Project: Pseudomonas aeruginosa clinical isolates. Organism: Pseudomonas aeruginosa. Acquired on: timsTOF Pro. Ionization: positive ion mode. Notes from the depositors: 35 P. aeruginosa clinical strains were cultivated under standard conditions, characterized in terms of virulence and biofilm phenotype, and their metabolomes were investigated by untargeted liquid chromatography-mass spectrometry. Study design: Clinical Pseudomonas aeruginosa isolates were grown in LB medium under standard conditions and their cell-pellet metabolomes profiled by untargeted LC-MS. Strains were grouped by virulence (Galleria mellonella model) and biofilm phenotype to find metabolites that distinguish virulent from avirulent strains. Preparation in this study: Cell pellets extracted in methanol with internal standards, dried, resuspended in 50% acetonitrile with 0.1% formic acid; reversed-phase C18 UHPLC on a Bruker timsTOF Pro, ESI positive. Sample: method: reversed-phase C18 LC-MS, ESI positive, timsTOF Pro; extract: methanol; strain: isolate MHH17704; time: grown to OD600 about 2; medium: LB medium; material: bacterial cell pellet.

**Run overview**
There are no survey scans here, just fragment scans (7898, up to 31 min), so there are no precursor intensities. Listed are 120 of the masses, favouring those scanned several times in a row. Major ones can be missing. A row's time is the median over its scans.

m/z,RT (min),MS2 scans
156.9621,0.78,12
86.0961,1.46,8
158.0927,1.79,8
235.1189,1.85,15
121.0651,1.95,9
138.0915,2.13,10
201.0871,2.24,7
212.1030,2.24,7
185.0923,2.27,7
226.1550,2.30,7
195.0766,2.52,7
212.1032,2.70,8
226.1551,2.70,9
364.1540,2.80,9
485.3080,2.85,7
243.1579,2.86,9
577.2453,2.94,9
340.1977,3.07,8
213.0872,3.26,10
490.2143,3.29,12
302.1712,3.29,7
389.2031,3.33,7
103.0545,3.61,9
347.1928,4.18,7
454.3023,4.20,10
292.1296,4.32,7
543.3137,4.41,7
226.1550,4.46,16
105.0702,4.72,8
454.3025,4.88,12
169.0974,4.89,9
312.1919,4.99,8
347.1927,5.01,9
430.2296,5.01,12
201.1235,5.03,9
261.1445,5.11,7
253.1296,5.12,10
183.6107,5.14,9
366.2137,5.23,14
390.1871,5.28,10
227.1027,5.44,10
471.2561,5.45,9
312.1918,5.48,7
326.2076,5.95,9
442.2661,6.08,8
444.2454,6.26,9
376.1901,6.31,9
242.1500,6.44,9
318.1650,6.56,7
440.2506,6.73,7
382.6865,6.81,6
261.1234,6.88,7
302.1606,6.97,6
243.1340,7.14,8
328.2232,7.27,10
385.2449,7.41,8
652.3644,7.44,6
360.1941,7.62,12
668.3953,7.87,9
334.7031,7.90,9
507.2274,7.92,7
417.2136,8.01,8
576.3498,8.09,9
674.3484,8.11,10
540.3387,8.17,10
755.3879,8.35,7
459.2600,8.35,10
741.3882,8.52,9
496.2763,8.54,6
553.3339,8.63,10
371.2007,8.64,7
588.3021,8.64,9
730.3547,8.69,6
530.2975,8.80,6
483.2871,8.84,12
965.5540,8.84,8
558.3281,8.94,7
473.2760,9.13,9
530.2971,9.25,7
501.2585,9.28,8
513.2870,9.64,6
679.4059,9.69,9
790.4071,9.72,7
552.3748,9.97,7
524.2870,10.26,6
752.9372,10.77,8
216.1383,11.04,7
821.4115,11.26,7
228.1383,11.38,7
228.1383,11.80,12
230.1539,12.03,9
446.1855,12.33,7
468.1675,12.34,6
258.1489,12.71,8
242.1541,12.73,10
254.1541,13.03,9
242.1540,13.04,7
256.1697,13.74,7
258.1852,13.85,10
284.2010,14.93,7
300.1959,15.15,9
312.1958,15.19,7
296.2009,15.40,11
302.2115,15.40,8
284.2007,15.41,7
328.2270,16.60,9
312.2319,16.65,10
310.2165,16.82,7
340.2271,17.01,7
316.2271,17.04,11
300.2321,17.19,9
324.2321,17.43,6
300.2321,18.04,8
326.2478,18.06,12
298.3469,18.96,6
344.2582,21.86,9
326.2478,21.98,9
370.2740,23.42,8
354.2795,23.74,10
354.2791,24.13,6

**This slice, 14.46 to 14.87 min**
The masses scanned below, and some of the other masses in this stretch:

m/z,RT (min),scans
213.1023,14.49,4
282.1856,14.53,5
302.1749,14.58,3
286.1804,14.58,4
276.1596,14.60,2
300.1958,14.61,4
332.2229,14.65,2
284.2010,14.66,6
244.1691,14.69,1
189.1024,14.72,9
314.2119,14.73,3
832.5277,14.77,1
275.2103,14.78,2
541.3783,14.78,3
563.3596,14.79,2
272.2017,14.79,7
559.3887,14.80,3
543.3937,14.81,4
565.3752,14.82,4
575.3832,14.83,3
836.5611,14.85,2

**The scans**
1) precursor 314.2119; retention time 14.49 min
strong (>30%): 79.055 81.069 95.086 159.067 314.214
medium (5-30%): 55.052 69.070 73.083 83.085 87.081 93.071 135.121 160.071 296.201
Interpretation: Mass differences fit H2O to 296.201. Composition C20H28NO2+; not identified further. A better scan would help confirm this. (p = 0.91)

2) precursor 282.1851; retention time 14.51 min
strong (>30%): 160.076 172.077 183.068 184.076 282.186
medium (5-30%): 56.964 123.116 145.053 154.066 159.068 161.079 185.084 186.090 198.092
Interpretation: Fragments with one fitting formula: 154.066 C11H8N+, 123.116 C9H15+. Tentative formulas, best first: C19H24NO+ 0.92. Top candidate: [M+H]+ of C19H23NO. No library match.

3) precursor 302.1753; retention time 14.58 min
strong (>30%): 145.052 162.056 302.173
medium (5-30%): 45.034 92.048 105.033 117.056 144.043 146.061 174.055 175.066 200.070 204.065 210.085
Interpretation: Fragments with one fitting formula: 45.034 C2H5O+. Formula: undetermined. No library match.

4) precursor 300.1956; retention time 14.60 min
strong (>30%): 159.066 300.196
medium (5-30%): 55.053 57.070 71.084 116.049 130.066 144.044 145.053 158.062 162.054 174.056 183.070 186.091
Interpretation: Composition C19H26NO2+; not identified further. A better scan would help confirm this.

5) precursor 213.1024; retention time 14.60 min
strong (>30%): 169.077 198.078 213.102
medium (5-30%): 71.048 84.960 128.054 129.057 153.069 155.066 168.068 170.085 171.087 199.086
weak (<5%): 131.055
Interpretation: Likely formula C13H12N2O ([M+H]+, ion C13H13N2O+). A better scan would help confirm this. (p = 0.89).
Possible structures for C13H12N2O [M+H]+ (probability): Harmine, COc1ccc2c(c1)[nH]c1c(C)nccc12, p=39%; 6-Methoxyharman, COc1ccc2[nH]c3c(C)nccc3c2c1, p=12%; 7-methoxy-1-methyl-2H-pyrido[3,4-b]indole, COc1ccc2c3cc[nH]c(C)c-3nc2c1, p=3%; something else, p=46%

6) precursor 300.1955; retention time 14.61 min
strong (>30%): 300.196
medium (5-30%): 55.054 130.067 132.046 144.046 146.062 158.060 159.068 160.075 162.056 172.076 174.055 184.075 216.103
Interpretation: Tentative formulas, best first: C19H26NO2+ 0.75. Top candidate: [M+H]+ of C19H25NO2. Assuming C19H26NO2+: fragments: 216.103 C13H14NO2+, 172.076 C11H10NO+, 158.060 C10H8NO+. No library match.

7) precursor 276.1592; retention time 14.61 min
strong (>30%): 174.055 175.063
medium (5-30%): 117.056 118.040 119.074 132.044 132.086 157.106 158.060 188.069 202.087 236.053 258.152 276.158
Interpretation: Assigned ions: 202.087 C12H12NO2+, 174.055 C10H8NO2+, 158.060 C10H8NO+, 132.044 C8H6NO+. Likely formula C16H21NO3 ([M+H]+, ion C16H22NO3+). (p = 0.93).
Possible structures for C16H21NO3 [M+H]+ (probability): 3-hydroxy-2-(7-hydroxyheptyl)-1H-quinolin-4-one, OCCCCCCCc1nc2ccccc2c(O)c1O (in silico), p=8%; CCCC(O)CCCc1nc2ccccc2c(O)c1O (in silico), p=6%; something else, p=86%

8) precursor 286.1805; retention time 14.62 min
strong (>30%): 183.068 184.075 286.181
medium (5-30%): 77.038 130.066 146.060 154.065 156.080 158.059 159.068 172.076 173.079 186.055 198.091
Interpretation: Fragments with one fitting formula: 156.080 C11H10N+. Tentative formulas, best first: C18H24NO2+ 0.80. Top candidate: [M+H]+ of C18H23NO2. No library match.

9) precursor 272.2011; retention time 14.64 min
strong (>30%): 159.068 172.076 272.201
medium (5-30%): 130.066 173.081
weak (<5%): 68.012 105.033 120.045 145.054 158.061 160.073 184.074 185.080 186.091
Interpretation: [M+H]+ of C18H25NO, probably 2-Nonylquinolin-4(1h)-One, CCCCCCCCCc1cc(=O)c2ccccc2[nH]1. (p = 0.75). Likely class: Quinolines and derivatives.
Possible structures for C18H25NO [M+H]+ (probability): 2-Nonylquinolin-4(1h)-One, CCCCCCCCCc1cc(=O)c2ccccc2[nH]1, p=75%; something else, p=25%

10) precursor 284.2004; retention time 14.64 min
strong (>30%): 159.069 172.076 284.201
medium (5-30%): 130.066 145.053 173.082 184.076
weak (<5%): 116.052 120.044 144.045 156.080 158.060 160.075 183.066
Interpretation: Likely formula C19H25NO ([M+H]+, ion C19H26NO+). (p = 0.96). Likely class: Quinolines and derivatives.
Possible structures for C19H25NO [M+H]+ (probability): CCCCCCCCC=Cc1cc(=O)c2ccccc2[nH]1 (in silico), p=13%; something else, p=87%

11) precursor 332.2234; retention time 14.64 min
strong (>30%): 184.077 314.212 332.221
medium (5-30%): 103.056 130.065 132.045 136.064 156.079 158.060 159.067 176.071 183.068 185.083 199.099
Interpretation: Formula: undetermined. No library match.

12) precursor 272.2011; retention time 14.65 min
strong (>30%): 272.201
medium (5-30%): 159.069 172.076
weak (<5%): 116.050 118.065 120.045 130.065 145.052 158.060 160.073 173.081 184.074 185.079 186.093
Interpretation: [M+H]+ of C18H25NO, probably 2-Nonylquinolin-4(1h)-One, CCCCCCCCCc1cc(=O)c2ccccc2[nH]1. (p = 0.74). Likely class: Quinolines and derivatives.
Possible structures for C18H25NO [M+H]+ (probability): 2-Nonylquinolin-4(1h)-One, CCCCCCCCCc1cc(=O)c2ccccc2[nH]1, p=74%; something else, p=26%

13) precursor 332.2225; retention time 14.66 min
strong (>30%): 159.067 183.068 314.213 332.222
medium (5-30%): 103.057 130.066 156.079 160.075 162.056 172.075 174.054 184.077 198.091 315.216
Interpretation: Mass differences fit H2O to 314.213. Fragment formulas: 174.054 C10H8NO2+, 162.056 C9H8NO2+, 160.075 C10H10NO+, 130.066 C9H8N+. Best ion formula, uncertain: C20H30NO3+.

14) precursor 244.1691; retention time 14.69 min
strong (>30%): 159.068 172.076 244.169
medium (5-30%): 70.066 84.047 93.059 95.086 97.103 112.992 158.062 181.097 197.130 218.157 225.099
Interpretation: Tentatively HHQ, CCCCCCCc1cc(=O)c2ccccc2[nH]1 or a related isomer (C16H21NO, [M+H]+).

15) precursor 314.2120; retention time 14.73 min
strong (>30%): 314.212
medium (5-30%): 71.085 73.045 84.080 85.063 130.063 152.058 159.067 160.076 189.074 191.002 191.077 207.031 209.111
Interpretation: Best ion formula, uncertain: C20H28NO2+. A better scan would help confirm this.

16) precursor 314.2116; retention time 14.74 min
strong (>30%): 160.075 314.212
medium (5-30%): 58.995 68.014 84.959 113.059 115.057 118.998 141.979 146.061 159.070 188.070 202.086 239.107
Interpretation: Best ion formula, uncertain: C20H28NO2+.

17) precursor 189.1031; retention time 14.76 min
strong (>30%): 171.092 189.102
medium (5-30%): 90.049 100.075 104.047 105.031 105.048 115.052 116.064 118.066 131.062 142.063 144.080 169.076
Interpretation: Mass differences fit H2O to 171.092. Fragments with one fitting formula: 171.092 C11H11N2+, 118.066 C8H8N+. Formula: undetermined. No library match.

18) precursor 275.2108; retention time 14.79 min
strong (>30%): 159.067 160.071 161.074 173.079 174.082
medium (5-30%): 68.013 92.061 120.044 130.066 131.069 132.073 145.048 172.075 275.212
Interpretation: Fragments with one fitting formula: 130.066 C9H8N+, 68.013 C3H2NO+. Formula: undetermined. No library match.

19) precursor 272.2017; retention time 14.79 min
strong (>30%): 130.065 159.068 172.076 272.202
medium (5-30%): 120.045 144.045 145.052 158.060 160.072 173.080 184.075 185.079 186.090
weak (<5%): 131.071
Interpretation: [M+H]+ of C18H25NO, probably 2-Nonylquinolin-4(1h)-One, CCCCCCCCCc1cc(=O)c2ccccc2[nH]1. (p = 0.75). Likely class: Quinolines and derivatives.
Possible structures for C18H25NO [M+H]+ (probability): 2-Nonylquinolin-4(1h)-One, CCCCCCCCCc1cc(=O)c2ccccc2[nH]1, p=75%; something else, p=25%

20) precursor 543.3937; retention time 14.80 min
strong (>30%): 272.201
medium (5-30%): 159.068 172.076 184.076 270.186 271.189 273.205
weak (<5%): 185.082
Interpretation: Peaks explained: 272.201 C18H26NO+, 270.186 C18H24NO+, 172.076 C11H10NO+. Best ion formula, uncertain: C36H51N2O2+. (p = 0.89)

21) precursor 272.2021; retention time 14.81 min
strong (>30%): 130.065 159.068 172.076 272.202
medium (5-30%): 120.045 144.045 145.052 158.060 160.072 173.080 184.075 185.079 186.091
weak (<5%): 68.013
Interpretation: Peaks explained: 172.076 C11H10NO+, 158.060 C10H8NO+, 130.065 C9H8N+, 120.045 C7H6NO+. [M+H]+ of C18H25NO, probably 2-Nonylquinolin-4(1h)-One, CCCCCCCCCc1cc(=O)c2ccccc2[nH]1. (p = 0.75). Likely class: Quinolines and derivatives.
Possible structures for C18H25NO [M+H]+ (probability): 2-Nonylquinolin-4(1h)-One, CCCCCCCCCc1cc(=O)c2ccccc2[nH]1, p=75%; something else, p=25%

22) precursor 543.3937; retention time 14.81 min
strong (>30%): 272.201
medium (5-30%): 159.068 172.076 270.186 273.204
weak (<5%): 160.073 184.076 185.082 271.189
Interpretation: Fragments: 272.201 C18H26NO+, 172.076 C11H10NO+. Best ion formula, uncertain: C36H51N2O2+. (p = 0.89)

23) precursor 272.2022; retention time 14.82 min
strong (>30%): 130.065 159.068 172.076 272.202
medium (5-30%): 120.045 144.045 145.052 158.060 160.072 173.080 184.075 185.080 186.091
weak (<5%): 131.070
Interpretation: [M+H]+ of C18H25NO, probably 2-Nonylquinolin-4(1h)-One, CCCCCCCCCc1cc(=O)c2ccccc2[nH]1. (p = 0.75). Likely class: Quinolines and derivatives.
Possible structures for C18H25NO [M+H]+ (probability): 2-Nonylquinolin-4(1h)-One, CCCCCCCCCc1cc(=O)c2ccccc2[nH]1, p=75%; something else, p=25%

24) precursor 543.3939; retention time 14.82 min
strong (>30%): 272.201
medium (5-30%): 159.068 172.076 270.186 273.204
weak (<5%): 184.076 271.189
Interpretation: Peaks explained: 272.201 C18H26NO+, 270.186 C18H24NO+, 184.076 C12H10NO+, 172.076 C11H10NO+. Best ion formula, uncertain: C36H51N2O2+. (p = 0.89)

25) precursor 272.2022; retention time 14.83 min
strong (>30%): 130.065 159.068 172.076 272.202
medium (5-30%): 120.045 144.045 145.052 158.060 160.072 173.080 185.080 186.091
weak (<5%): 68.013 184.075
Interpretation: [M+H]+ of C18H25NO, probably 2-Nonylquinolin-4(1h)-One, CCCCCCCCCc1cc(=O)c2ccccc2[nH]1. (p = 0.75). Likely class: Quinolines and derivatives.
Possible structures for C18H25NO [M+H]+ (probability): 2-Nonylquinolin-4(1h)-One, CCCCCCCCCc1cc(=O)c2ccccc2[nH]1, p=75%; something else, p=25%

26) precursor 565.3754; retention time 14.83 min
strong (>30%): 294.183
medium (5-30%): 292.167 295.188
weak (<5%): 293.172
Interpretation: Composition C36H50N2NaO2+; not identified further. (p = 0.98)

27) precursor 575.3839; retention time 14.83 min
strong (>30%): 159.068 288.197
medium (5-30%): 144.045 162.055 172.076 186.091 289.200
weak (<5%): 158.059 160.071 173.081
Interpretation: Likely formula C18H25NO2 ([2M+H]+, ion C36H51N2O4+). Another ion of the same compound would help confirm this. (p = 0.77)

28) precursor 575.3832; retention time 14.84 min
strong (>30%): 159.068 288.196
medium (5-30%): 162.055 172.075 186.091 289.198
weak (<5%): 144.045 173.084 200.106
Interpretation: Best ion formula, uncertain: C36H51N2O4+. Another ion of the same compound would help confirm this. (p = 0.72)

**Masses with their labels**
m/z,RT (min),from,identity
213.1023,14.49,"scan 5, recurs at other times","probably C13H12N2O [M+H]+ (perhaps background, or a peak's tail)"
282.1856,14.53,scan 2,not assigned
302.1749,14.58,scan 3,not assigned
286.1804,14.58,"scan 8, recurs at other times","not assigned (perhaps background, or a peak's tail)"
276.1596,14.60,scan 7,probably C16H21NO3 [M+H]+
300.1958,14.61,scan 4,probably C19H26NO2+
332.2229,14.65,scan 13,tentatively C20H30NO3+
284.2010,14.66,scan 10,probably C19H25NO [M+H]+
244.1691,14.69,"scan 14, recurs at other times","tentatively HHQ or an isomer, C16H21NO [M+H]+ (perhaps background, or a peak's tail)"
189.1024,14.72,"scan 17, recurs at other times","not assigned (perhaps background, or a peak's tail)"
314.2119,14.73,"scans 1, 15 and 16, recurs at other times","probably C20H28NO2+ (perhaps background, or a peak's tail)"
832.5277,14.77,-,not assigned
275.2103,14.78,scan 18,not assigned
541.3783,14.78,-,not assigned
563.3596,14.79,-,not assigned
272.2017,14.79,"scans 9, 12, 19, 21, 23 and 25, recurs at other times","likely 2-Nonylquinolin-4(1h)-One, C18H25NO [M+H]+ (perhaps background, or a peak's tail)"
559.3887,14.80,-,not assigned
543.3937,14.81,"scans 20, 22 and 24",tentatively C36H51N2O2+
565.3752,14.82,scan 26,C36H50N2NaO2+
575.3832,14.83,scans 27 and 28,probably C18H25NO2 [2M+H]+
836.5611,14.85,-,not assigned